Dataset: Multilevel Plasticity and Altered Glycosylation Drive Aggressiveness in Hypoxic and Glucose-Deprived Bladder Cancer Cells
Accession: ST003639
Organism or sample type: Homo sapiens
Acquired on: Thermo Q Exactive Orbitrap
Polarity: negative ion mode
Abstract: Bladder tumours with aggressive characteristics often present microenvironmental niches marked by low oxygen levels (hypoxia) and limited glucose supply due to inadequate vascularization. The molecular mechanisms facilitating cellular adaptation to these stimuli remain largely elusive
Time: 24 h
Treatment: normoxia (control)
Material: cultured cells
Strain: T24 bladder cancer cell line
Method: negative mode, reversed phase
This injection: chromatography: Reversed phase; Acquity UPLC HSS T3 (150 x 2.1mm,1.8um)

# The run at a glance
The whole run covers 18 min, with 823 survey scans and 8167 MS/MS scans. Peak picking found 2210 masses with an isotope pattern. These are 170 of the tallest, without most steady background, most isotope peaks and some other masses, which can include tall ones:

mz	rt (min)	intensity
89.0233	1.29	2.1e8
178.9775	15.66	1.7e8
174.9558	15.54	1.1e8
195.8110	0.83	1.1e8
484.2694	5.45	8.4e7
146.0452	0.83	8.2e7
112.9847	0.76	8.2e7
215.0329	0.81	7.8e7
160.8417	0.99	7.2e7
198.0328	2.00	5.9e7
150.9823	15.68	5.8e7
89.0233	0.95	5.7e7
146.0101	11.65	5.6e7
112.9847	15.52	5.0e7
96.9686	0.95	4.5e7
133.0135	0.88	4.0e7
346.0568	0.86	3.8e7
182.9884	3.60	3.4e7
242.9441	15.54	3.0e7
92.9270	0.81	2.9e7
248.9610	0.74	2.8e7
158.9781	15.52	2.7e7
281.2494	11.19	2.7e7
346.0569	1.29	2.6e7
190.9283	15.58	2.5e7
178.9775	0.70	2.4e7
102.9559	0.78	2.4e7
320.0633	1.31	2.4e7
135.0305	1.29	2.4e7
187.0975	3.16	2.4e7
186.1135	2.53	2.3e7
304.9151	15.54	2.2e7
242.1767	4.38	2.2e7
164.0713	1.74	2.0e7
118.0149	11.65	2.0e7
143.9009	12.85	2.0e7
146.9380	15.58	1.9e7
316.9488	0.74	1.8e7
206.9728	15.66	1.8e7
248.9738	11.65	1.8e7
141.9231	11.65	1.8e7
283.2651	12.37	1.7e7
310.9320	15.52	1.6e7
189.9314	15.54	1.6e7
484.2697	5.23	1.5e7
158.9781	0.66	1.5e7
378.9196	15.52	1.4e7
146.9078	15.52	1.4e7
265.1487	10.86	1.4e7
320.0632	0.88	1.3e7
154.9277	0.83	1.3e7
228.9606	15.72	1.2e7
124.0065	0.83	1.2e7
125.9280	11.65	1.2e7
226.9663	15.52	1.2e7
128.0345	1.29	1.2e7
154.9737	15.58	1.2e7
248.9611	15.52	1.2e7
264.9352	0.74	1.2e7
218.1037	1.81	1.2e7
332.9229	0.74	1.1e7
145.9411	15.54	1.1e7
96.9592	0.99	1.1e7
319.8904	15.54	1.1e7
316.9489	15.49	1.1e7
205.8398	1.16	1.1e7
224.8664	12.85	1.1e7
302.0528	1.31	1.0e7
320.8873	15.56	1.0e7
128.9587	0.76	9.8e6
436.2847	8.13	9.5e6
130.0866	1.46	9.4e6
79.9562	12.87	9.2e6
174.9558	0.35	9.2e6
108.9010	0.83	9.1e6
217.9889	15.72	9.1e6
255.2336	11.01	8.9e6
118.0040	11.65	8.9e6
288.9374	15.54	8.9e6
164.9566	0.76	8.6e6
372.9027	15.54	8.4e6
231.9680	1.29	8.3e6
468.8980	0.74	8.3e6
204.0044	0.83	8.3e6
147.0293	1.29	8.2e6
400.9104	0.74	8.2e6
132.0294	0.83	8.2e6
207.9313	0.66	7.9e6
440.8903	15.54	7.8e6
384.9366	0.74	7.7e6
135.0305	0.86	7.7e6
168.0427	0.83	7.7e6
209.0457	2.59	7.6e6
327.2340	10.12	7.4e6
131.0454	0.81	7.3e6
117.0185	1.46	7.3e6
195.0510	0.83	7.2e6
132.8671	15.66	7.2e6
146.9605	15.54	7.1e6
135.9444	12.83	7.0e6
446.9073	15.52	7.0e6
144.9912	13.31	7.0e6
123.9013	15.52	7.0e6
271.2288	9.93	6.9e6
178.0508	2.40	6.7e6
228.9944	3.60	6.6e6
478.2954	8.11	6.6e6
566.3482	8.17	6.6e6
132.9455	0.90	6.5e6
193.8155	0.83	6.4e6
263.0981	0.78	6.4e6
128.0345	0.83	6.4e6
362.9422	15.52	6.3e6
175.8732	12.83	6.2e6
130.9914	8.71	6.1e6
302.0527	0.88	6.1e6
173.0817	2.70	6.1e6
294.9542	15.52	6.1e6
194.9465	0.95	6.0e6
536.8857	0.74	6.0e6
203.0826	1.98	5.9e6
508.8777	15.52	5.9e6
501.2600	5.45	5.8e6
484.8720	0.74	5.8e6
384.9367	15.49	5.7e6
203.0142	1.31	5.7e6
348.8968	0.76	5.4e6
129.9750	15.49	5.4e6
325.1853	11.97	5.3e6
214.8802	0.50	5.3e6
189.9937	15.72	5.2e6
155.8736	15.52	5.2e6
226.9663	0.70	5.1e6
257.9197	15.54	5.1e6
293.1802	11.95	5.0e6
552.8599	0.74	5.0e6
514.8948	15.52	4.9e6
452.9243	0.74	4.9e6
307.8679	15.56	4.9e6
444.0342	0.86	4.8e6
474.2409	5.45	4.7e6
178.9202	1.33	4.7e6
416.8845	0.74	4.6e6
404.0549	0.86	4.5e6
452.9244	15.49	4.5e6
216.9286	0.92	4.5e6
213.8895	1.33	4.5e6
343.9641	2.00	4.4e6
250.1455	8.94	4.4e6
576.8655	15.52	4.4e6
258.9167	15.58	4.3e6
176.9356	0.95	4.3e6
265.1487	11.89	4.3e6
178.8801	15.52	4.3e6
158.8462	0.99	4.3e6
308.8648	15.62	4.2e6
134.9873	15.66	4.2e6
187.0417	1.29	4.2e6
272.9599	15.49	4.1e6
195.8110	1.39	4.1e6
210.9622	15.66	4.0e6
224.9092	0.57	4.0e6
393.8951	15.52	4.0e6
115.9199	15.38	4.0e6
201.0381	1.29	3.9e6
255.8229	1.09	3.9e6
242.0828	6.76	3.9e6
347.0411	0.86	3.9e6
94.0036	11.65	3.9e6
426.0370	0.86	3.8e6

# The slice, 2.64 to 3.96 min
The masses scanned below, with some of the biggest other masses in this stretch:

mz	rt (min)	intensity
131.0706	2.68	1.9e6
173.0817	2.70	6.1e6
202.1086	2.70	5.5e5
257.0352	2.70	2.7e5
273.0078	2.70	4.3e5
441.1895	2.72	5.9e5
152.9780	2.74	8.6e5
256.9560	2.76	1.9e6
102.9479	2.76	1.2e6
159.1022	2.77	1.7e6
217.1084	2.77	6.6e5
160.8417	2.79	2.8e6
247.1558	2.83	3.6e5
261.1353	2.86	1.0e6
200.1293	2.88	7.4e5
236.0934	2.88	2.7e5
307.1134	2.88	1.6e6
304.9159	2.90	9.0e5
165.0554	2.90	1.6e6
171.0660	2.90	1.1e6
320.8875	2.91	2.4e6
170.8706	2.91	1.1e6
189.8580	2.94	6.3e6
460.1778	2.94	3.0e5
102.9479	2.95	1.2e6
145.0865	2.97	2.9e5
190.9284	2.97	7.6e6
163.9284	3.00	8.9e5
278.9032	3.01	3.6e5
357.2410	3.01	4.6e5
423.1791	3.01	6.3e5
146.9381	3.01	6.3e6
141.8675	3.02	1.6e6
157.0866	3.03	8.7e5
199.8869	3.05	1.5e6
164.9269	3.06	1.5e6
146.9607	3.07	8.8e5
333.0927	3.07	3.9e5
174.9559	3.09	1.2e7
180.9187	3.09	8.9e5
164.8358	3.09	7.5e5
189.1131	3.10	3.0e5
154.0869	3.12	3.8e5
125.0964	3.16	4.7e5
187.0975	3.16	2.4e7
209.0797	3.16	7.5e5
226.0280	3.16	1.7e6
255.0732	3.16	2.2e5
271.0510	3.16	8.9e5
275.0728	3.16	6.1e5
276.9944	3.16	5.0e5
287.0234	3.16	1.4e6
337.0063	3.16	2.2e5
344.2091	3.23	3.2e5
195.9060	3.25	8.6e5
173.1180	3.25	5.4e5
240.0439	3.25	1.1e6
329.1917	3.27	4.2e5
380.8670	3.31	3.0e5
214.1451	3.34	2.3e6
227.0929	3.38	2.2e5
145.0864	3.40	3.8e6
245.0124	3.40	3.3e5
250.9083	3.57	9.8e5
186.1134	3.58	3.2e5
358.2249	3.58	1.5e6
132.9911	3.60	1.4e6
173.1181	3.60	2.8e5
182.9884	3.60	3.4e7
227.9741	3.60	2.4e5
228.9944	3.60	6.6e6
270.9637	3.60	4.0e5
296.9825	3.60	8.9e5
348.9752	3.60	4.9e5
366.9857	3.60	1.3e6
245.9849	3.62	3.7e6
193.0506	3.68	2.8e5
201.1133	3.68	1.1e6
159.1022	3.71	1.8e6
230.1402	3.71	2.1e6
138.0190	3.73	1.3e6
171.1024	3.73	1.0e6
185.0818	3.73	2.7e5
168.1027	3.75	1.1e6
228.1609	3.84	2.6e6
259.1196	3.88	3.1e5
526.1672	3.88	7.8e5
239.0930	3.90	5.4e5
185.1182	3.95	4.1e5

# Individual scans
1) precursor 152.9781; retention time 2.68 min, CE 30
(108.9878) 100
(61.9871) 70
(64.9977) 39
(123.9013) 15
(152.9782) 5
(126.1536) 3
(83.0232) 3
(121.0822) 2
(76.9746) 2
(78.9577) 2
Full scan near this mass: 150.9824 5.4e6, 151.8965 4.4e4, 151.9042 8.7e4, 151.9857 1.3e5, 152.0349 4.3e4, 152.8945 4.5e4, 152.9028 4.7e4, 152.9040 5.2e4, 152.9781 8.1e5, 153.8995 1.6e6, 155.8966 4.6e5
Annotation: Reads as inorganic or metal-containing ion.

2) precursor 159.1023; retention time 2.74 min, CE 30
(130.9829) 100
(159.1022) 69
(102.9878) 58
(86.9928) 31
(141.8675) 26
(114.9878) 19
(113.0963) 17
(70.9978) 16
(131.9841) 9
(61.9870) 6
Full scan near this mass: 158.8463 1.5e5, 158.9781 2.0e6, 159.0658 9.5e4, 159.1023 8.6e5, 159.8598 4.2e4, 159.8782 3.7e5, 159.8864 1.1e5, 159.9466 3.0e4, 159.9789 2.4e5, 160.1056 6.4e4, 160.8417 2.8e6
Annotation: Best ion formula, uncertain: C8H15O3-. Much of the strong signal is not assigned to this ion. The spectrum may be mixed.

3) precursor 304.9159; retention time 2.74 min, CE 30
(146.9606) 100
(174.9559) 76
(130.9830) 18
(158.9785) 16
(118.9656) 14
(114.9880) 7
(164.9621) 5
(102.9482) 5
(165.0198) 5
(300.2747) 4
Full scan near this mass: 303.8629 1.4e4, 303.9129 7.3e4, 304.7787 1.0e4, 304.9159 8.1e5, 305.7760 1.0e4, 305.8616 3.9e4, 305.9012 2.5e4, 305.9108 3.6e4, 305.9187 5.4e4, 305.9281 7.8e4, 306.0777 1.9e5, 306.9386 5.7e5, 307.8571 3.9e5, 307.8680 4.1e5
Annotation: Reads as inorganic or metal-containing ion.

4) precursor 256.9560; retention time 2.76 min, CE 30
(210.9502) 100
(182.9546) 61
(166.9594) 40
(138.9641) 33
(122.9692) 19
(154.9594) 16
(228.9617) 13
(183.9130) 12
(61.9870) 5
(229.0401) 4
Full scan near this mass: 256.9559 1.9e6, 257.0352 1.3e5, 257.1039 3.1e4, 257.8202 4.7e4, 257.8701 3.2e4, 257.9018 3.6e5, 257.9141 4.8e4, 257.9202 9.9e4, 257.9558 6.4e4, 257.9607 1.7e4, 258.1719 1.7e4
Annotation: Reads as inorganic or metal-containing ion.

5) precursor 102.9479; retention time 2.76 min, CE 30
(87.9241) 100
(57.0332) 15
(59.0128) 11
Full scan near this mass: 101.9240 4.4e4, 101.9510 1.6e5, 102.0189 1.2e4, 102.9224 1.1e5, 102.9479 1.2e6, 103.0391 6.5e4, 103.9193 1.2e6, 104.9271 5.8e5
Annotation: Reads as inorganic or metal-containing ion. A better scan would help confirm this.

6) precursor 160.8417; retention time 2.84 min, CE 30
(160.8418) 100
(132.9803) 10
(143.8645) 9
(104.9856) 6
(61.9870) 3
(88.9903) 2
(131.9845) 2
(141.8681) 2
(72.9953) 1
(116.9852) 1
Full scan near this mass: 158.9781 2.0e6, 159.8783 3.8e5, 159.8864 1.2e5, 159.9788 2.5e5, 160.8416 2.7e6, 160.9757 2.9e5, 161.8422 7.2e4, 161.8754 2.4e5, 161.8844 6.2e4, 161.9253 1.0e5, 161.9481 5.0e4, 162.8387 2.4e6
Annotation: Reads as inorganic or metal-containing ion.

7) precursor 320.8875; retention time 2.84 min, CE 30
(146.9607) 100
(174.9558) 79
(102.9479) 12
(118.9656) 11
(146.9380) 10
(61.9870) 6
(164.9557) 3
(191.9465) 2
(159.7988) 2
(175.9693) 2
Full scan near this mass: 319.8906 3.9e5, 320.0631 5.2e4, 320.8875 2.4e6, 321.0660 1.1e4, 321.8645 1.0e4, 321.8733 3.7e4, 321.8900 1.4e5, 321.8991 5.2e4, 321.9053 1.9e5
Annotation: Reads as inorganic or metal-containing ion.

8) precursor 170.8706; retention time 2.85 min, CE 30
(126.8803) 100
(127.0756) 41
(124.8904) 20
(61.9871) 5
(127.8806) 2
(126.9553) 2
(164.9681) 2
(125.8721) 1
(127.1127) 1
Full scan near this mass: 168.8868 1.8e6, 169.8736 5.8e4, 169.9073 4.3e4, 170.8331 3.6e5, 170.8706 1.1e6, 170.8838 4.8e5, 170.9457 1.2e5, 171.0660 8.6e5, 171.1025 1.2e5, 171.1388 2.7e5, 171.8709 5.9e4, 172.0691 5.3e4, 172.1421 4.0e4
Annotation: Reads as inorganic or metal-containing ion. The spectrum may be mixed.

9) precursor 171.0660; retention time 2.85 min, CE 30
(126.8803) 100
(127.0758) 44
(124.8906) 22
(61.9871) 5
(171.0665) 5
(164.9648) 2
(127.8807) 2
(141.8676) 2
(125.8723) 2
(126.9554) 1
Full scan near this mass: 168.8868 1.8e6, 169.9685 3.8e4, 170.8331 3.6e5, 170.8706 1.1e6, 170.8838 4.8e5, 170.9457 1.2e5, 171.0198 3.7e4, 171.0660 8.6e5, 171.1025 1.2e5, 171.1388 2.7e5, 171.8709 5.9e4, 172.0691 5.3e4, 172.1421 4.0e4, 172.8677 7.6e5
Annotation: C8H11O4-; most likely C8H12O4 as [M-H]-. No structure assigned. Much of the strong signal is not assigned to this ion. The spectrum may be mixed.

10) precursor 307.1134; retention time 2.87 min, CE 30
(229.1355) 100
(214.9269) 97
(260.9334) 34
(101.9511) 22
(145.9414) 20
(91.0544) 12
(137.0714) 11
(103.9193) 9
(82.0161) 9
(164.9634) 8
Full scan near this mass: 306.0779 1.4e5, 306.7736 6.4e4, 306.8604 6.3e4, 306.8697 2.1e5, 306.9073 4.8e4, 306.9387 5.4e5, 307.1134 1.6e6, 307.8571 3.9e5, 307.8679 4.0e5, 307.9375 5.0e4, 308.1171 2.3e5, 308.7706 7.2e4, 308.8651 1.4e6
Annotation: Best ion formula, uncertain: C15H19N2O3S-. The call may need more than this one scan. Much of the strong signal is not assigned to this ion. The spectrum may be mixed.

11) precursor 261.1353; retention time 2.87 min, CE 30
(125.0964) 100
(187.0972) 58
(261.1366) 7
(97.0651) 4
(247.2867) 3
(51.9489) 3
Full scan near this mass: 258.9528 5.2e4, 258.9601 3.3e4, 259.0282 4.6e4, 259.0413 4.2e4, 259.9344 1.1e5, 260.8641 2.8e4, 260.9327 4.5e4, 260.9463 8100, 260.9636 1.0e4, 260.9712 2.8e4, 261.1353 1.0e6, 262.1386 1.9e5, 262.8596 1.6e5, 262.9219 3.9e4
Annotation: Ion formula C12H21O6-; adduct and structure open.
Assigned peaks: 187.0972 C9H15O4- | 125.0964 C8H13O- | 97.0651 C6H9O-

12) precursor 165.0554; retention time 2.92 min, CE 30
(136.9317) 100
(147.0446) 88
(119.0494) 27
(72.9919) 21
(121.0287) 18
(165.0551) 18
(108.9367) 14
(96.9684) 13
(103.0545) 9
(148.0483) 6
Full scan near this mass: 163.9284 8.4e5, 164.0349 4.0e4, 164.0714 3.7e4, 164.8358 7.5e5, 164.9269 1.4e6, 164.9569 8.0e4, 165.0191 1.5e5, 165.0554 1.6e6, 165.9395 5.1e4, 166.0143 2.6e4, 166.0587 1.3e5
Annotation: Ion formula C9H9O3-; adduct and structure open. The spectrum may be mixed.
Assigned peaks: 165.0551 precursor | 147.0446 C9H7O2- | 121.0287 C7H5O2- | 119.0494 C8H7O- | 103.0545 C8H7- | 72.9919 C2HO3-

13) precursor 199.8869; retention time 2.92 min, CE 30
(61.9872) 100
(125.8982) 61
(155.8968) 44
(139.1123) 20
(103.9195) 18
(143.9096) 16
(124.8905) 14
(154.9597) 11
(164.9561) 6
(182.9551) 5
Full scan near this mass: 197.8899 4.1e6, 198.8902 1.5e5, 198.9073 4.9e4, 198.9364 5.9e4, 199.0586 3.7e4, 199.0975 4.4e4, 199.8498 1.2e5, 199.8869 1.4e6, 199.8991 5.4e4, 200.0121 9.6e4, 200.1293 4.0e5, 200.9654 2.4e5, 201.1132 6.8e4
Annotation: Reads as inorganic or metal-containing ion.

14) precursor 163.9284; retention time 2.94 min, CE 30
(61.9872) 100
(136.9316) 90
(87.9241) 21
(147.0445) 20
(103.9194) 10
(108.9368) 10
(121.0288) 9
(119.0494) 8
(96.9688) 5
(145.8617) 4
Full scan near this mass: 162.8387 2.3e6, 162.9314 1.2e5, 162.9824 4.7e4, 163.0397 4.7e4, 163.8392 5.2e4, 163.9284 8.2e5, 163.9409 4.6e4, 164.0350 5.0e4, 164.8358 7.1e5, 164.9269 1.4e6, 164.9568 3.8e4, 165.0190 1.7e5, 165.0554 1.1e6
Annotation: Reads as inorganic or metal-containing ion.

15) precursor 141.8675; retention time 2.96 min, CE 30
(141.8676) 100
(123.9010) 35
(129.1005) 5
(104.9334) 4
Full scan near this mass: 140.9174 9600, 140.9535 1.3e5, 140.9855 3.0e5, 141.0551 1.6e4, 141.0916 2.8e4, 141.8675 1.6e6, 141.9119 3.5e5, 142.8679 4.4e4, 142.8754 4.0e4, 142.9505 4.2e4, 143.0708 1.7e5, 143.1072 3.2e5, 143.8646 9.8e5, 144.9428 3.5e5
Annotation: Reads as inorganic or metal-containing ion. A better scan would help confirm this.

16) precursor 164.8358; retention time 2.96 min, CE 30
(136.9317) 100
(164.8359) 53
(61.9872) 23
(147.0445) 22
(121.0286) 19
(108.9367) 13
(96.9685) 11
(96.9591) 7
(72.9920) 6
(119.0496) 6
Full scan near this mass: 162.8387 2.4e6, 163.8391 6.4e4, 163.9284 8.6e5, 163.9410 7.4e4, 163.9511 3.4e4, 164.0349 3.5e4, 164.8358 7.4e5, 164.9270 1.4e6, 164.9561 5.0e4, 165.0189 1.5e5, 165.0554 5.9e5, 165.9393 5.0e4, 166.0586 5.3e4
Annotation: Reads as inorganic or metal-containing ion. The spectrum may be mixed.

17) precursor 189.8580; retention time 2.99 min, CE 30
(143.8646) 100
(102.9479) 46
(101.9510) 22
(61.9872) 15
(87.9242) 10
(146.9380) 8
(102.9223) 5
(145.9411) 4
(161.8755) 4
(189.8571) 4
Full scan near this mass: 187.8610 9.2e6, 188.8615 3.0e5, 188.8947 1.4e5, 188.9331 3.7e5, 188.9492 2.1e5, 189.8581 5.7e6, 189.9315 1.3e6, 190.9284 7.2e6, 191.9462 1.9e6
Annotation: Reads as inorganic or metal-containing ion.

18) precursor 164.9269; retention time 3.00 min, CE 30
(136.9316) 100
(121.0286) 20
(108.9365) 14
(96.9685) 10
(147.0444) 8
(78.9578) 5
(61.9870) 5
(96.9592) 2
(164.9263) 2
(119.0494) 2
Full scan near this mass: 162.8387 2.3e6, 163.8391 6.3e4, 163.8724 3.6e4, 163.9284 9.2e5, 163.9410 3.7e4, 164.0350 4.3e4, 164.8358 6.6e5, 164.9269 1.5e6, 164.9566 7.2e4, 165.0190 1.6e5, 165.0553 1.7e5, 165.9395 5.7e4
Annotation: Reads as inorganic or metal-containing ion.

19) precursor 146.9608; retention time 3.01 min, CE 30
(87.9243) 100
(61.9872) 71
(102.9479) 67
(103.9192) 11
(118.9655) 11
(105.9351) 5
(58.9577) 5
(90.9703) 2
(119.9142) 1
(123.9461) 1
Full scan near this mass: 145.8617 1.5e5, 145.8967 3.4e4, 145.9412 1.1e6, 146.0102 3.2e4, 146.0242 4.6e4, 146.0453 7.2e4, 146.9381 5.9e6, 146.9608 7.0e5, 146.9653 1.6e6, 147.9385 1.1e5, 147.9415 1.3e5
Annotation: Reads as inorganic or metal-containing ion. The spectrum may be mixed.

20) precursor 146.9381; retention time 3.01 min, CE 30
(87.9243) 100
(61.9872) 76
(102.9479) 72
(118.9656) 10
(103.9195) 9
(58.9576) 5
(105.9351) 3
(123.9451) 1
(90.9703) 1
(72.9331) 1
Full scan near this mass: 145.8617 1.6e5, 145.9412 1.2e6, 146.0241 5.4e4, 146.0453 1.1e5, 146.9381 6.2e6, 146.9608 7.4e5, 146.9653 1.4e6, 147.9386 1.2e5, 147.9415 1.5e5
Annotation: Reads as inorganic or metal-containing ion.

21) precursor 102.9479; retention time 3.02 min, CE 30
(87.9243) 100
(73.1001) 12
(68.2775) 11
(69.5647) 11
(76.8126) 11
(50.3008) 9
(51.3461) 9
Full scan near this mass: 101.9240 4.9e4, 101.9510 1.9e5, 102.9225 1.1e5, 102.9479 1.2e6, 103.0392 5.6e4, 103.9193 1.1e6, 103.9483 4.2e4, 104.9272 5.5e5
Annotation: Reads as inorganic or metal-containing ion. A better scan would help confirm this.

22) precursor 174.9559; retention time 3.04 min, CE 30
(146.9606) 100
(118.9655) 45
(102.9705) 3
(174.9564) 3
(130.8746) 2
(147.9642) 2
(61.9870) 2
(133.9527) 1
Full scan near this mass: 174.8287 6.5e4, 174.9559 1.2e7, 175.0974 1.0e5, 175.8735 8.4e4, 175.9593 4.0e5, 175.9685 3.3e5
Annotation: Reads as inorganic or metal-containing ion.

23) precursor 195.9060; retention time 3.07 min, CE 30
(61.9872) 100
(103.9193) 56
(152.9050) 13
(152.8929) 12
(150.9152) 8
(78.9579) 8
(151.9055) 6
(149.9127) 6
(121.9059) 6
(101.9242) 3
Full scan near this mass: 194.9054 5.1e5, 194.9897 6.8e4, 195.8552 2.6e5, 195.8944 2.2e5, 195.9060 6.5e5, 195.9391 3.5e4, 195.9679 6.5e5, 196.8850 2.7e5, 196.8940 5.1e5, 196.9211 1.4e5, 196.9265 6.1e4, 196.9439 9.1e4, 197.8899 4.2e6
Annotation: Reads as inorganic or metal-containing ion. The spectrum may be mixed.

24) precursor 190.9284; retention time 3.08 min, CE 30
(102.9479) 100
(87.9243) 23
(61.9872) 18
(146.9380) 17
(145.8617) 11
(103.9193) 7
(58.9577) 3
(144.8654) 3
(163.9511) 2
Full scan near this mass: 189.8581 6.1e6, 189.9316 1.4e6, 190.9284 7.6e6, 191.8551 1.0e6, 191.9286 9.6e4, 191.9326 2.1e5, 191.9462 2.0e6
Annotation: Reads as inorganic or metal-containing ion.

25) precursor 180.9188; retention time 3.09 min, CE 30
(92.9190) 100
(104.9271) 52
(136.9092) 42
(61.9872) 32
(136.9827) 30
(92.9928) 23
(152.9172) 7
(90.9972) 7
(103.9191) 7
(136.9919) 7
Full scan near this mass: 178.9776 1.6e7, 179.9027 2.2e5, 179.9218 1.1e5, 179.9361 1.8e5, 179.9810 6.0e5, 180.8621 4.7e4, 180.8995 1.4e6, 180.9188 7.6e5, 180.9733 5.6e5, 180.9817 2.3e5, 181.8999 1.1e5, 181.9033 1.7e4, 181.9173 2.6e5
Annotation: Reads as inorganic or metal-containing ion. The spectrum may be mixed.

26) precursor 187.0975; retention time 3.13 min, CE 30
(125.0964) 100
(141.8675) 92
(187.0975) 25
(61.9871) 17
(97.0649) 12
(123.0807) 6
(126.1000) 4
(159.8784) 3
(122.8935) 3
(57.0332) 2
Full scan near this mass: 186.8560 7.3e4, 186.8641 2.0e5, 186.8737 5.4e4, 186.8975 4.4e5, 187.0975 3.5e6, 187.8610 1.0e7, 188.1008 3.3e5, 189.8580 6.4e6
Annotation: Ion formula C9H15O4-; adduct and structure open.
Assigned peaks: 187.0975 precursor | 125.0964 C8H13O- | 123.0807 C8H11O- | 97.0649 C6H9O-

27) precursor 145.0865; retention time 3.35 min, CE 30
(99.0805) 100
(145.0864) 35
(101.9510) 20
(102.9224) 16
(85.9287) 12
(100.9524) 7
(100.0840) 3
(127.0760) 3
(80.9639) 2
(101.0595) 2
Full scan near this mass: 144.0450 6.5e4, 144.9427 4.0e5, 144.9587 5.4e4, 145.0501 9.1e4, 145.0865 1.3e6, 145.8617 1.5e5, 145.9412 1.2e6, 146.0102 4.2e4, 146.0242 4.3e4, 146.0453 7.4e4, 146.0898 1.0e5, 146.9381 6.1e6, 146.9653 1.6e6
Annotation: Mass differences fit CH2O2 to 99.0805. Formula candidates: C7H13O3- 0.93. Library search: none.

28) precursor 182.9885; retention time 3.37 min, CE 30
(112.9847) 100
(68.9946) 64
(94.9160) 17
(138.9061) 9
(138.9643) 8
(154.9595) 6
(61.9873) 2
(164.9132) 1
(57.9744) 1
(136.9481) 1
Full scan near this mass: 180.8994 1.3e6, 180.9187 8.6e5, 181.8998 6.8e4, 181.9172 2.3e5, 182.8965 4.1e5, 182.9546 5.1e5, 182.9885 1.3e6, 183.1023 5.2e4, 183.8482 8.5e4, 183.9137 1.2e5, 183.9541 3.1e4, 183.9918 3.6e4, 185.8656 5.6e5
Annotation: Ion formula C3HF6O2-; adduct and structure open.
Assigned peaks: 112.9847 C2F3O2- | 68.9946 CF3-

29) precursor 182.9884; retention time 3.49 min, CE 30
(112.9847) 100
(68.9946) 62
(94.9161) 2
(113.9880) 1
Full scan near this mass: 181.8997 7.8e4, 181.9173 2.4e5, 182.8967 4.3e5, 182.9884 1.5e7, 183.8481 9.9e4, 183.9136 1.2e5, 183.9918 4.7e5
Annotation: Ion formula C3HF6O2-; adduct and structure open.
Assigned peaks: 112.9847 C2F3O2- | 68.9946 CF3-

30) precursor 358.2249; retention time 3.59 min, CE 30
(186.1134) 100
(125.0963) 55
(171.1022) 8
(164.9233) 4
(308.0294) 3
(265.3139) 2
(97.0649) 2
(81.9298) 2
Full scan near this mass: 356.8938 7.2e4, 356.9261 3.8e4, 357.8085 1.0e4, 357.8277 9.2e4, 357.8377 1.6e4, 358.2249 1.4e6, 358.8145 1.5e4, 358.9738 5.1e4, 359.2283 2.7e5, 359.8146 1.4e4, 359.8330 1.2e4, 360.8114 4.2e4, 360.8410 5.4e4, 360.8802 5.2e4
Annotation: Best ion formula, uncertain: C18H32NO6-.
Assigned peaks: 186.1134 C9H16NO3- | 171.1022 C9H15O3- | 125.0963 C8H13O-

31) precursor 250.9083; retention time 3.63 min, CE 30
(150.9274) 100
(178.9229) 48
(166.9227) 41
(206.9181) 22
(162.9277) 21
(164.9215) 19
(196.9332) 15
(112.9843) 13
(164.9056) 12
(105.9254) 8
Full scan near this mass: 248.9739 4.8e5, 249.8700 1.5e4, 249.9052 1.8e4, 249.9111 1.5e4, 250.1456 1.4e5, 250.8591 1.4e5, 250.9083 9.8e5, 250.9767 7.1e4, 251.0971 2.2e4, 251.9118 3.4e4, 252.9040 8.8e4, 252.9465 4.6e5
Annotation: Reads as inorganic or metal-containing ion.

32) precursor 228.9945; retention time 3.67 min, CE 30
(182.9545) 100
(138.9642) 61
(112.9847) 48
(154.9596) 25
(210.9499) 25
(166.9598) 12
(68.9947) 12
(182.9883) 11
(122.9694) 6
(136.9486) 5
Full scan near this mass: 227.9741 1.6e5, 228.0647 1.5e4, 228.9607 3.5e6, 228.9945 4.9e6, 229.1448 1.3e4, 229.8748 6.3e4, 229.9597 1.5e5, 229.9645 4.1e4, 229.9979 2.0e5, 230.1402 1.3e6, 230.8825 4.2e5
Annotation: Reads as inorganic or metal-containing ion.

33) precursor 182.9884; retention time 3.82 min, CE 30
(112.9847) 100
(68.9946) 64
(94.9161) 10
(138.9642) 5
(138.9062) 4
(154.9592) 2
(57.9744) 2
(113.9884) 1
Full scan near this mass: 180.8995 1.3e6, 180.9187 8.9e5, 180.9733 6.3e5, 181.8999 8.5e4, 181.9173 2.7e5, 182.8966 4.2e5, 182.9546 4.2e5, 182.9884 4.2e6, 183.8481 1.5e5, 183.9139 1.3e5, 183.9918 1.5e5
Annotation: Ion formula C3HF6O2-; adduct and structure open.
Assigned peaks: 112.9847 C2F3O2- | 68.9946 CF3-

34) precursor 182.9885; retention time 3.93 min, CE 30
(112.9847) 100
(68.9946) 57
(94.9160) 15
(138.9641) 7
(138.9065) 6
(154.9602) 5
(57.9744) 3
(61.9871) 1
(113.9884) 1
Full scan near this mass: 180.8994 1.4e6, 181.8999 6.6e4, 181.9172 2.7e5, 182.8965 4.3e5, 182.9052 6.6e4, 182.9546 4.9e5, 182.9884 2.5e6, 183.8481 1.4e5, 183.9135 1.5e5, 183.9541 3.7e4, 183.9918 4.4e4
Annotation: Ion formula C3HF6O2-; adduct and structure open.
Assigned peaks: 112.9847 C2F3O2- | 68.9946 CF3-

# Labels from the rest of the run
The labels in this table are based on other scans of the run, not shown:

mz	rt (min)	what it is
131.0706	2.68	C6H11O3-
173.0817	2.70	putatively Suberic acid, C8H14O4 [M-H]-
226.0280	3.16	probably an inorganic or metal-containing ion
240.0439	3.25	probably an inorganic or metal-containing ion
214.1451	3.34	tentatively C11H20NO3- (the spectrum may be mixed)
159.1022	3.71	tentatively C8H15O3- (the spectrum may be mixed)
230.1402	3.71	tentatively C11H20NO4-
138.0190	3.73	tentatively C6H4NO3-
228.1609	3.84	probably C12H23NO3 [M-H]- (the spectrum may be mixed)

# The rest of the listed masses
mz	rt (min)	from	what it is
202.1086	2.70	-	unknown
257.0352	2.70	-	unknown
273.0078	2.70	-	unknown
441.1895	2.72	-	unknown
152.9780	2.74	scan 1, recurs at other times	probably an inorganic or metal-containing ion (perhaps background, or a peak's tail)
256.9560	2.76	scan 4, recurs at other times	probably an inorganic or metal-containing ion (perhaps background, or a peak's tail)
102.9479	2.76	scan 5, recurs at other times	probably an inorganic or metal-containing ion (perhaps background, or a peak's tail)
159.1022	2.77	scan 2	tentatively C8H15O3- (the spectrum may be mixed)
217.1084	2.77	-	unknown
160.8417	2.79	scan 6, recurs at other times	probably an inorganic or metal-containing ion (perhaps background, or a peak's tail)
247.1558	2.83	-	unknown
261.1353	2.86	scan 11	C12H21O6-
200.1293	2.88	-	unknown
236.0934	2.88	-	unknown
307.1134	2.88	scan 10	tentatively C15H19N2O3S- (the spectrum may be mixed)
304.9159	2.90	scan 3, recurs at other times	probably an inorganic or metal-containing ion (perhaps background, or a peak's tail)
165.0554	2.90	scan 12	C9H9O3- (the spectrum may be mixed)
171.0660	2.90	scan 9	probably C8H12O4 [M-H]- (the spectrum may be mixed)
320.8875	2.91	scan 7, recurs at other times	probably an inorganic or metal-containing ion (perhaps background, or a peak's tail)
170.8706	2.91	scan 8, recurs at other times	probably an inorganic or metal-containing ion (perhaps background, or a peak's tail)
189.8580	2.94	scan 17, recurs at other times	probably an inorganic or metal-containing ion (perhaps background, or a peak's tail)
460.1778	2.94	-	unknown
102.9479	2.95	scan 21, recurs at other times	probably an inorganic or metal-containing ion (perhaps background, or a peak's tail)
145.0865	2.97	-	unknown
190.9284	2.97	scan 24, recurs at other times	probably an inorganic or metal-containing ion (perhaps background, or a peak's tail)
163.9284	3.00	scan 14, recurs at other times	probably an inorganic or metal-containing ion (perhaps background, or a peak's tail)
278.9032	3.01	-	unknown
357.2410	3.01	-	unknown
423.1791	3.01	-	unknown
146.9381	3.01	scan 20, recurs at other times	probably an inorganic or metal-containing ion (perhaps background, or a peak's tail)
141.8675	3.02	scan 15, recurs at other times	probably an inorganic or metal-containing ion (perhaps background, or a peak's tail)
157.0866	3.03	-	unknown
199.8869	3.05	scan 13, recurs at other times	probably an inorganic or metal-containing ion (perhaps background, or a peak's tail)
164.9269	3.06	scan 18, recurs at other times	probably an inorganic or metal-containing ion (perhaps background, or a peak's tail)
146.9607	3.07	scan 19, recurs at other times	probably an inorganic or metal-containing ion (perhaps background, or a peak's tail)
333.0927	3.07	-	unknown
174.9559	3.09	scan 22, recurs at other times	probably an inorganic or metal-containing ion (perhaps background, or a peak's tail)
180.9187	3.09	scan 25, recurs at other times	probably an inorganic or metal-containing ion (perhaps background, or a peak's tail)
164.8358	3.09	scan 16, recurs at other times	probably an inorganic or metal-containing ion (perhaps background, or a peak's tail)
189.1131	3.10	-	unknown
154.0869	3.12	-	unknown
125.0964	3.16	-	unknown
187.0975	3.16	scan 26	C9H15O4-
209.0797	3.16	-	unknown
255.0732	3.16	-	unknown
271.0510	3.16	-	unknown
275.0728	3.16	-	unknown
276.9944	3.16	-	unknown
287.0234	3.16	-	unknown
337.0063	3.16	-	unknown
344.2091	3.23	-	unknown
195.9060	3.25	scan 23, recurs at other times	probably an inorganic or metal-containing ion (perhaps background, or a peak's tail)
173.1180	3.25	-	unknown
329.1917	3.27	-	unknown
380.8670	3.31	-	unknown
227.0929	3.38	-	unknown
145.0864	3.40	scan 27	unknown
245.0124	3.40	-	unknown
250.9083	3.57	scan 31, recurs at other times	probably an inorganic or metal-containing ion (perhaps background, or a peak's tail)
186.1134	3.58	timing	probably an in-source fragment of the molecule that gives 358.2249 (tentatively C18H32NO6-)
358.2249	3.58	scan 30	tentatively C18H32NO6-
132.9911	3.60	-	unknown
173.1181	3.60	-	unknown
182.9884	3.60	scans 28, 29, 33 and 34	C3HF6O2-
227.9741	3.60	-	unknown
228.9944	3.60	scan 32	probably an inorganic or metal-containing ion
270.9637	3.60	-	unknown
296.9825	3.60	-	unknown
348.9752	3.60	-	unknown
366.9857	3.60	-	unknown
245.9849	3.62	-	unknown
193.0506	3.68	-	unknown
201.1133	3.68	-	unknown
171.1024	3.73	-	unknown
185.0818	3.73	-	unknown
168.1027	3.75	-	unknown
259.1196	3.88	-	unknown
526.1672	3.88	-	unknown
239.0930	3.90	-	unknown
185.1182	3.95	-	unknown